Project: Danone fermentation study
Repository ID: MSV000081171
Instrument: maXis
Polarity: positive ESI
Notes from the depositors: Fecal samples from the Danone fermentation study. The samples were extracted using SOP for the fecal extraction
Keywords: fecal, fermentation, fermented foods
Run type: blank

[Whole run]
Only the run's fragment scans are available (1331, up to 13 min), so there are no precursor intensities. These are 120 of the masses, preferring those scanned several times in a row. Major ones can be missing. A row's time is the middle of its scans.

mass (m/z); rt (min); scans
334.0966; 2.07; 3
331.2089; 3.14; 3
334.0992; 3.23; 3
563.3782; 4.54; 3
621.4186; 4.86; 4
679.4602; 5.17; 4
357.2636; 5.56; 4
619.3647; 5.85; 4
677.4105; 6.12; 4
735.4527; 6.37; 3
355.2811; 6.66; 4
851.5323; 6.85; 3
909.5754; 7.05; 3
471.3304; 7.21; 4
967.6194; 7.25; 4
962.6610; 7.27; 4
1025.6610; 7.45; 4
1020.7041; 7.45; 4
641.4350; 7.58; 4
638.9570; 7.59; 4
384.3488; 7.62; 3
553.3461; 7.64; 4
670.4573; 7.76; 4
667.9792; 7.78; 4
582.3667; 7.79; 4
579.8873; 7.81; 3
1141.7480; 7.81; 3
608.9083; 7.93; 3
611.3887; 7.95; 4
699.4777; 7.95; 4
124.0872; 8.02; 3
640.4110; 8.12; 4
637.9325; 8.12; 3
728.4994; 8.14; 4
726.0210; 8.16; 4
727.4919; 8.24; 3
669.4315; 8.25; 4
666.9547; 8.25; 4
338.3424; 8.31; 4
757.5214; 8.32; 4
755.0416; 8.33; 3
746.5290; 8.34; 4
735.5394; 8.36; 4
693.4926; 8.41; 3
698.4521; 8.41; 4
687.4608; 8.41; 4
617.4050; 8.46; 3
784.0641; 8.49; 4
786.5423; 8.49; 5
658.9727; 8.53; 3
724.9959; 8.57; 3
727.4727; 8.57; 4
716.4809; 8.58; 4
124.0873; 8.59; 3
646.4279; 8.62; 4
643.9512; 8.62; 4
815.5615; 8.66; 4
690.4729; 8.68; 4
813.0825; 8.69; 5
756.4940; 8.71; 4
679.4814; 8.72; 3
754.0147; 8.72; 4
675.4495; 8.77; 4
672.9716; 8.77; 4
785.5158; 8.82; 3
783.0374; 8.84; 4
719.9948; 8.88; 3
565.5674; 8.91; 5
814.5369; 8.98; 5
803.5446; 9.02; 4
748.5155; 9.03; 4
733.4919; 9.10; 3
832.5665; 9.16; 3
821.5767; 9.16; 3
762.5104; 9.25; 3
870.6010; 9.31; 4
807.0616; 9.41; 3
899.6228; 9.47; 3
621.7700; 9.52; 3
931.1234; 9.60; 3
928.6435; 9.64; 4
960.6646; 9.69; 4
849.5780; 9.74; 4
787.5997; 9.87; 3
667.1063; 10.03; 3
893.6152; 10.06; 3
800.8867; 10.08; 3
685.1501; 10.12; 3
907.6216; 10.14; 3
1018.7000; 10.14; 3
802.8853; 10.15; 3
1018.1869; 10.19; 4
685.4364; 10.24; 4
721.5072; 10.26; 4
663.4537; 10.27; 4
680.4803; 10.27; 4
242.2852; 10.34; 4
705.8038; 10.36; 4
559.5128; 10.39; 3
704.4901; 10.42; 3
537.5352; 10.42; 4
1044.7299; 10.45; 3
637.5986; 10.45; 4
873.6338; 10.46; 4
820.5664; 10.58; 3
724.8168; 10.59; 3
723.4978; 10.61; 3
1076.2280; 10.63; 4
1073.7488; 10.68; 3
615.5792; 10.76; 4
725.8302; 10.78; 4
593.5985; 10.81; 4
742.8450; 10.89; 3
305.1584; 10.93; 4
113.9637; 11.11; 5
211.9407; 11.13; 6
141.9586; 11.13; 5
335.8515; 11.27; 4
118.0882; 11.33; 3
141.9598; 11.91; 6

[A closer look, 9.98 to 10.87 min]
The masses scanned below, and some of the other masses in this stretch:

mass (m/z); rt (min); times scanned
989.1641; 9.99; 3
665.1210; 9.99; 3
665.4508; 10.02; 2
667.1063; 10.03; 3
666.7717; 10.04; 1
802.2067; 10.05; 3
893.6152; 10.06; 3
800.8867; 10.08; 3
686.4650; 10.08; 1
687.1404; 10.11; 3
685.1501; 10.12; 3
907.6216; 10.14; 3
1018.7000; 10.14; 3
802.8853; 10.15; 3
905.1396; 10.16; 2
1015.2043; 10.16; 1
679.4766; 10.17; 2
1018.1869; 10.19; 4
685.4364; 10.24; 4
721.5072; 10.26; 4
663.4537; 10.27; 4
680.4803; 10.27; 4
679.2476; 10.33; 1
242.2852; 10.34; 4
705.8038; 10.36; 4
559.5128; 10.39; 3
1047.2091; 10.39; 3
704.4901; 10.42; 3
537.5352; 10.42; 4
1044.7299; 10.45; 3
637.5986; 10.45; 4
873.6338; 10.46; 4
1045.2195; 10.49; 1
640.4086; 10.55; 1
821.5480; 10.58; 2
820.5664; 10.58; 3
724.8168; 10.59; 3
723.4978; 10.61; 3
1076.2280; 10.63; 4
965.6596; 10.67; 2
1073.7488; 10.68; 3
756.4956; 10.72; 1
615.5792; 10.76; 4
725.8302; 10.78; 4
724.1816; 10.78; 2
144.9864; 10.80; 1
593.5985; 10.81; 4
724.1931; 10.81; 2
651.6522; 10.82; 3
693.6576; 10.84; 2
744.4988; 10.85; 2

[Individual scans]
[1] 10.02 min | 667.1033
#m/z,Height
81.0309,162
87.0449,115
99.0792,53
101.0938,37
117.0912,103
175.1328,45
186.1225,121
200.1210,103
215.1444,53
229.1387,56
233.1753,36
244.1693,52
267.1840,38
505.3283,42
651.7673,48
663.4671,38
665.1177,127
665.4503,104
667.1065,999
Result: Likely inorganic or metal-containing ion. A better scan would help confirm this. Estimated probability 0.77.

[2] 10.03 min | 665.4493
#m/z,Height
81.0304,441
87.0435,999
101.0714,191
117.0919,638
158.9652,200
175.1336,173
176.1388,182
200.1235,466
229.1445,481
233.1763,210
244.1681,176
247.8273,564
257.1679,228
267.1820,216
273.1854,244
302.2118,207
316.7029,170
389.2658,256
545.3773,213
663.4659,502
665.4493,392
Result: Fragments with one fitting formula: 101.0714 C4H9N2O+, 87.0435 C4H7O2+. Formula: undetermined. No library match.

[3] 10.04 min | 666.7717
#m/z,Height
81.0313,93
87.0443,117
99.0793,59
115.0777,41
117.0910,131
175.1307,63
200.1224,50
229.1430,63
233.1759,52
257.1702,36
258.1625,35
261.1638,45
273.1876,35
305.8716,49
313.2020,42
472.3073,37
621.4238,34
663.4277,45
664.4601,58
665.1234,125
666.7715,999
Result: Likely inorganic or metal-containing ion. A better scan would help confirm this. Estimated probability 0.75.

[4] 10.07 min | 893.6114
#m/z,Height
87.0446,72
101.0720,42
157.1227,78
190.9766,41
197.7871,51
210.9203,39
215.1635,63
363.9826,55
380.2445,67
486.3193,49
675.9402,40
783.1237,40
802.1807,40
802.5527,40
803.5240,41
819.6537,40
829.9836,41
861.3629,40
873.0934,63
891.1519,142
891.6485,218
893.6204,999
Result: Fragments with one fitting formula: 157.1227 C9H17O2+, 87.0446 C4H7O2+. Formula: undetermined. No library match.

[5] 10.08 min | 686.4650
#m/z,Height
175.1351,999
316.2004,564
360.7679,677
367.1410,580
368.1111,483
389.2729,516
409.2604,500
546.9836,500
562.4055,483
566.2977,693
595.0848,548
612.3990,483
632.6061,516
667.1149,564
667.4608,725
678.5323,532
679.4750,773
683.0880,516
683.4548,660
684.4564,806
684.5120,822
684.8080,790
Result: Ion formula probably C34H64N5O9+. A better scan would help confirm this.

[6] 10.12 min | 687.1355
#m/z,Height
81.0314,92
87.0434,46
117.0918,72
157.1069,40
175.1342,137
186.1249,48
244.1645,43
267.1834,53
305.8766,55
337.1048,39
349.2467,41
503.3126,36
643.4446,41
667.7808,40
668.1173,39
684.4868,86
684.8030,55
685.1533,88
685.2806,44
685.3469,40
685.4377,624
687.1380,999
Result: Fragments with one fitting formula: 117.0918 C6H13O2+, 87.0434 C4H7O2+. Formula: undetermined. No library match.

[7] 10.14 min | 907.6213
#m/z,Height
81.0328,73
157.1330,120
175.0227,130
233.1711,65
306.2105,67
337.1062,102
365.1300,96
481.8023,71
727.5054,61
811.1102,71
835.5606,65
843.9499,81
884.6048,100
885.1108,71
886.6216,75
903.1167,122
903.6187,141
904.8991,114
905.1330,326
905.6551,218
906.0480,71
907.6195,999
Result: Formula: undetermined. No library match.

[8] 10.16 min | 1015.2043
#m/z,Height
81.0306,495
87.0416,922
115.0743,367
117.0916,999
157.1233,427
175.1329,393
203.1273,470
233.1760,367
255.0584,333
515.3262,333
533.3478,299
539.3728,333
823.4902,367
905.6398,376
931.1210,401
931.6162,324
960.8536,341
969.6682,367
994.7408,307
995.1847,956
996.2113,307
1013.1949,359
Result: Fragments with one fitting formula: 117.0916 C6H13O2+. Formula: undetermined. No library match.

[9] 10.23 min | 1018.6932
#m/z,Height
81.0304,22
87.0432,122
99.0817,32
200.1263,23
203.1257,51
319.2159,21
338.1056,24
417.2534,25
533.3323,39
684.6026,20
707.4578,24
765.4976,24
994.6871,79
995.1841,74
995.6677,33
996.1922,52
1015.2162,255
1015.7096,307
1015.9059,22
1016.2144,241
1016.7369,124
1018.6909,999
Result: Fragments with one fitting formula: 87.0432 C4H7O2+. Formula: undetermined. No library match.

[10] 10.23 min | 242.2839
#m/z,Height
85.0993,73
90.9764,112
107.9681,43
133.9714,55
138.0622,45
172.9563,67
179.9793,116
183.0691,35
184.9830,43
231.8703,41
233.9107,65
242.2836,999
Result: Ion formula probably C16H36N+.

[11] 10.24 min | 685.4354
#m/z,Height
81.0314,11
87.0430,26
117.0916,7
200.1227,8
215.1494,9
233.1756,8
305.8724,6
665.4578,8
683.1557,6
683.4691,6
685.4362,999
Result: Ion formula probably C42H63NaO4P+. Another ion of the same compound would help confirm this.

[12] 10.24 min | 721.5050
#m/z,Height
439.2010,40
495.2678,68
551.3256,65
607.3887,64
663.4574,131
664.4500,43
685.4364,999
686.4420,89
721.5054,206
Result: Ion formula probably C44H70N2O4P+. Another ion of the same compound would help confirm this. Some main peaks are unassigned, so the spectrum may be mixed.

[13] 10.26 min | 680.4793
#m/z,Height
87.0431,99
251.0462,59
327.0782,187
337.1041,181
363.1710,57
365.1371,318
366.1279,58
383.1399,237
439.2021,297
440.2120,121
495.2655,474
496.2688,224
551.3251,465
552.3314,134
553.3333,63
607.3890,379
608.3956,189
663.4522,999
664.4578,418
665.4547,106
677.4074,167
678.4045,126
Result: Likely Tris(2,4-di-tert-butylphenyl)phosphate, CC(C)(C)c1ccc(OP(=O)(Oc2ccc(C(C)(C)C)cc2C(C)(C)C)Oc2ccc(C(C)(C)C)cc2C(C)(C)C)c(C(C)(C)C)c1 (C42H63O4P, [M+NH4]+). Estimated probability 0.78. Likely class: Organic phosphoric acids and derivatives.
Fragment ions: 251.0462 = C12H12O4P+ | 363.1710 = C20H28O4P+ | 383.1399 = C22H24O4P+ | 439.2021 = C26H32O4P+ | 440.2120 = C26H33O4P+• | 495.2655 = C30H40O4P+ (loss of C12H27N) | 551.3251 = C34H48O4P+ (loss of C8H19N) | 607.3890 = C38H56O4P+ (loss of C4H11N) | 608.3956 = C38H57O4P+• | 663.4522 = C42H64O4P+ (loss of NH3)
Structure candidates for C42H63O4P [M+NH4]+, most likely first: Tris(2,4-di-tert-butylphenyl)phosphate, CC(C)(C)c1ccc(OP(=O)(Oc2ccc(C(C)(C)C)cc2C(C)(C)C)Oc2ccc(C(C)(C)C)cc2C(C)(C)C)c(C(C)(C)C)c1 0.78 | not listed 0.22

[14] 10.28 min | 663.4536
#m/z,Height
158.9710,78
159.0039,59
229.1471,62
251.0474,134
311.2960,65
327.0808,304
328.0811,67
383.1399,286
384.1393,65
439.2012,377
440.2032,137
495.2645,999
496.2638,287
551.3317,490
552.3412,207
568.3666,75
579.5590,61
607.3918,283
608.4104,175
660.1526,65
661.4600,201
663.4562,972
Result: Comes out with scan 13, and together they fit one molecule, C42H63O4P, as [M+NH4]+ there and [M+H]+ here. [M+H]+ of C42H63O4P; best candidate, uncertain: Tris(2,4-di-tert-butylphenyl)phosphate, CC(C)(C)c1ccc(OP(=O)(Oc2ccc(C(C)(C)C)cc2C(C)(C)C)Oc2ccc(C(C)(C)C)cc2C(C)(C)C)c(C(C)(C)C)c1. Estimated probability 0.51. Likely class: Organic phosphoric acids and derivatives.
Fragment ions: 383.1399 = C22H24O4P+ | 439.2012 = C26H32O4P+ | 495.2645 = C30H40O4P+ (loss of C12H24) | 607.3918 = C38H56O4P+ (loss of C4H8) | 663.4562 = C42H64O4P+ (precursor)
Structure candidates for C42H63O4P [M+H]+, most likely first: Tris(2,4-di-tert-butylphenyl)phosphate, CC(C)(C)c1ccc(OP(=O)(Oc2ccc(C(C)(C)C)cc2C(C)(C)C)Oc2ccc(C(C)(C)C)cc2C(C)(C)C)c(C(C)(C)C)c1 0.51 | tris(2,5-ditert-butylphenyl) phosphate, CC(C)(C)c1ccc(C(C)(C)C)c(OP(=O)(Oc2cc(C(C)(C)C)ccc2C(C)(C)C)Oc2cc(C(C)(C)C)ccc2C(C)(C)C)c1 0.03 | not listed 0.46

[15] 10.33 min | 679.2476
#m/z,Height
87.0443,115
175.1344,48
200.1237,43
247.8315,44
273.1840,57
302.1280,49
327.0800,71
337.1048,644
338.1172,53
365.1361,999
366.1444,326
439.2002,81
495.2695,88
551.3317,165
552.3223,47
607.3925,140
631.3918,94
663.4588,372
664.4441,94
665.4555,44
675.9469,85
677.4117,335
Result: Ion formula probably C35H35N8O5S+. A better scan would help confirm this. Estimated probability 0.71.
Fragment ions: 87.0443 = C4H7O2+
Structure candidates for C35H34N8O5S [M+H]+, most likely first: [C-]#[N+]C(=Cc1cc2c(s1)-c1ccc(N(C)CCOC(=O)NCc3ccc(COc4nc(N)nc5nc[nH]c45)cc3)cc1C2(C)C)C(=O)OC 0.13 | COC(=O)C(C#N)=Cc1cc2c(s1)-c1ccc(N(C)CCOC(=O)NCc3ccc(COc4nc(N)nc5nc[nH]c45)cc3)cc1C2(C)C 0.08 | not listed 0.79

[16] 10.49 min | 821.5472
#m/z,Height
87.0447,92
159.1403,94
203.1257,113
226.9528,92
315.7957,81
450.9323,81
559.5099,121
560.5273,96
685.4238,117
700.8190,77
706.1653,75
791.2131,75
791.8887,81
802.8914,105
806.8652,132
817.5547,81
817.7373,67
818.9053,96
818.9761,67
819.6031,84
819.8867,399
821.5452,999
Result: Fragments with one fitting formula: 87.0447 C4H7O2+. Formula: undetermined. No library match.

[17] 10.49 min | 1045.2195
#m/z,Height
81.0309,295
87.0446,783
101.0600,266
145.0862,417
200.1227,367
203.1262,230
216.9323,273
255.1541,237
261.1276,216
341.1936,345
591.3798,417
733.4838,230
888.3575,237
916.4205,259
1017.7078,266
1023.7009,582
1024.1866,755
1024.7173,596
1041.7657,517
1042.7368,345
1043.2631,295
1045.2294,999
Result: Fragments with one fitting formula: 145.0862 C7H13O3+, 101.0600 C5H9O2+, 87.0446 C4H7O2+. Formula: undetermined. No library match.

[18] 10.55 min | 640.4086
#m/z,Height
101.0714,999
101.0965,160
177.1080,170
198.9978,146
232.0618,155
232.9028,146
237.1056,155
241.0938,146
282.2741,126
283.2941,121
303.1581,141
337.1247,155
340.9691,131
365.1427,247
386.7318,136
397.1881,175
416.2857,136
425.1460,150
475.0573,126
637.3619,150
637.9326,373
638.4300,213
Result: Fragments with one fitting formula: 101.0965 C6H13O+, 101.0714 C4H9N2O+. Formula: undetermined. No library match.

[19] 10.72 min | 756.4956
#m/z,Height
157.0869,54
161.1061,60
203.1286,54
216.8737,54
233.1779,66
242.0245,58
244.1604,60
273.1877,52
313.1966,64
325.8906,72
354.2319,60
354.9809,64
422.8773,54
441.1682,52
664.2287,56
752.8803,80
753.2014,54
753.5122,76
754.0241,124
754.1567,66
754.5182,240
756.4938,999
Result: Formula: undetermined. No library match.

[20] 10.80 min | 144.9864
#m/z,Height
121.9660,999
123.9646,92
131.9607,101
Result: Likely inorganic or metal-containing ion. Estimated probability 0.80.

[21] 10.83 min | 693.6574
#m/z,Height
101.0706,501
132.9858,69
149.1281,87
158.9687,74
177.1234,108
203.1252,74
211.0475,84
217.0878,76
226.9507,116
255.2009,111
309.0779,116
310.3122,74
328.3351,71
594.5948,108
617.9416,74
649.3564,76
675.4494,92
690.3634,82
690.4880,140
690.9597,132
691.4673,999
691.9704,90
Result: Fragments with one fitting formula: 149.1281 C6H17N2O2+, 101.0706 C4H9N2O+. Formula: undetermined. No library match.

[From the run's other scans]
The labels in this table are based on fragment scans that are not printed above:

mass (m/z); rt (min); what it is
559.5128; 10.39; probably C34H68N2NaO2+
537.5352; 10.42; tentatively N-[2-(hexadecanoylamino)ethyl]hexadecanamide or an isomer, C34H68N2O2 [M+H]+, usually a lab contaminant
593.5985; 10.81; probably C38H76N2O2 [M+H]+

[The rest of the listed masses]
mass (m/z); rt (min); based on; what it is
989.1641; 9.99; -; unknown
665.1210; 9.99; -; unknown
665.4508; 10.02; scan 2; unknown
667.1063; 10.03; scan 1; probably an inorganic or metal-containing ion
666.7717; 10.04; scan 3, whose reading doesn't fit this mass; unknown
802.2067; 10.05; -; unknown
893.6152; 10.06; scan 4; unknown
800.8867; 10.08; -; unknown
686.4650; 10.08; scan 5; tentatively C34H64N5O9+
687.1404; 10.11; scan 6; unknown
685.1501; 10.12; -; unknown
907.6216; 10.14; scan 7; unknown
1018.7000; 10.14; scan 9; unknown
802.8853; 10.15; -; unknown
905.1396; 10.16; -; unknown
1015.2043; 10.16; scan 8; unknown
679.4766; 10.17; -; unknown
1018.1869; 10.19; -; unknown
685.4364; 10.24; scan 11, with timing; probably [M+Na]+ of the molecule that gives 680.4803 (likely Tris(2,4-di-tert-butylphenyl)phosphate), usually a lab contaminant
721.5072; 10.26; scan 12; tentatively C44H70N2O4P+ (the spectrum may be mixed)
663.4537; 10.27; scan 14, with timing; probably [M+H]+ of the molecule that gives 680.4803 (likely Tris(2,4-di-tert-butylphenyl)phosphate), usually a lab contaminant
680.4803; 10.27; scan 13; likely Tris(2,4-di-tert-butylphenyl)phosphate, C42H63O4P [M+NH4]+, usually a lab contaminant
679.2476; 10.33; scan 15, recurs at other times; tentatively C35H35N8O5S+ (perhaps background, or a peak's tail)
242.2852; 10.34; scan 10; tentatively C16H36N+
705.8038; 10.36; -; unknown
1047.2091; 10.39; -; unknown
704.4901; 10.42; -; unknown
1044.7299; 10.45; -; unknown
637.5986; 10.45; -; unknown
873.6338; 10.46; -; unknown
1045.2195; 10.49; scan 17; unknown
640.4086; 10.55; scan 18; unknown
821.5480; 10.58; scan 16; unknown
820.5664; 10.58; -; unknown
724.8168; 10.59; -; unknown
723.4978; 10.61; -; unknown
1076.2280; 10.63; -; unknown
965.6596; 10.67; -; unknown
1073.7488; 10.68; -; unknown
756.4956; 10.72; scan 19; unknown
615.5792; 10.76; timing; probably [M+Na]+ of the molecule that gives 593.5985 (C38H76N2O2)
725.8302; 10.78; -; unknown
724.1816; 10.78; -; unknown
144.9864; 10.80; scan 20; probably an inorganic or metal-containing ion
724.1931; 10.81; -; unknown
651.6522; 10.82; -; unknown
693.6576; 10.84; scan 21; unknown
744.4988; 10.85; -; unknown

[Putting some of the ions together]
- At 10.27 min, 3 masses probably come from one molecule, likely Tris(2,4-di-tert-butylphenyl)phosphate (C42H63O4P), usually a lab contaminant: 680.4803 [M+NH4]+, 663.4537 [M+H]+ and 685.4364 [M+Na]+.
- At 10.81 min, 2 masses probably come from one molecule, C38H76N2O2: 593.5985 [M+H]+ and 615.5792 [M+Na]+.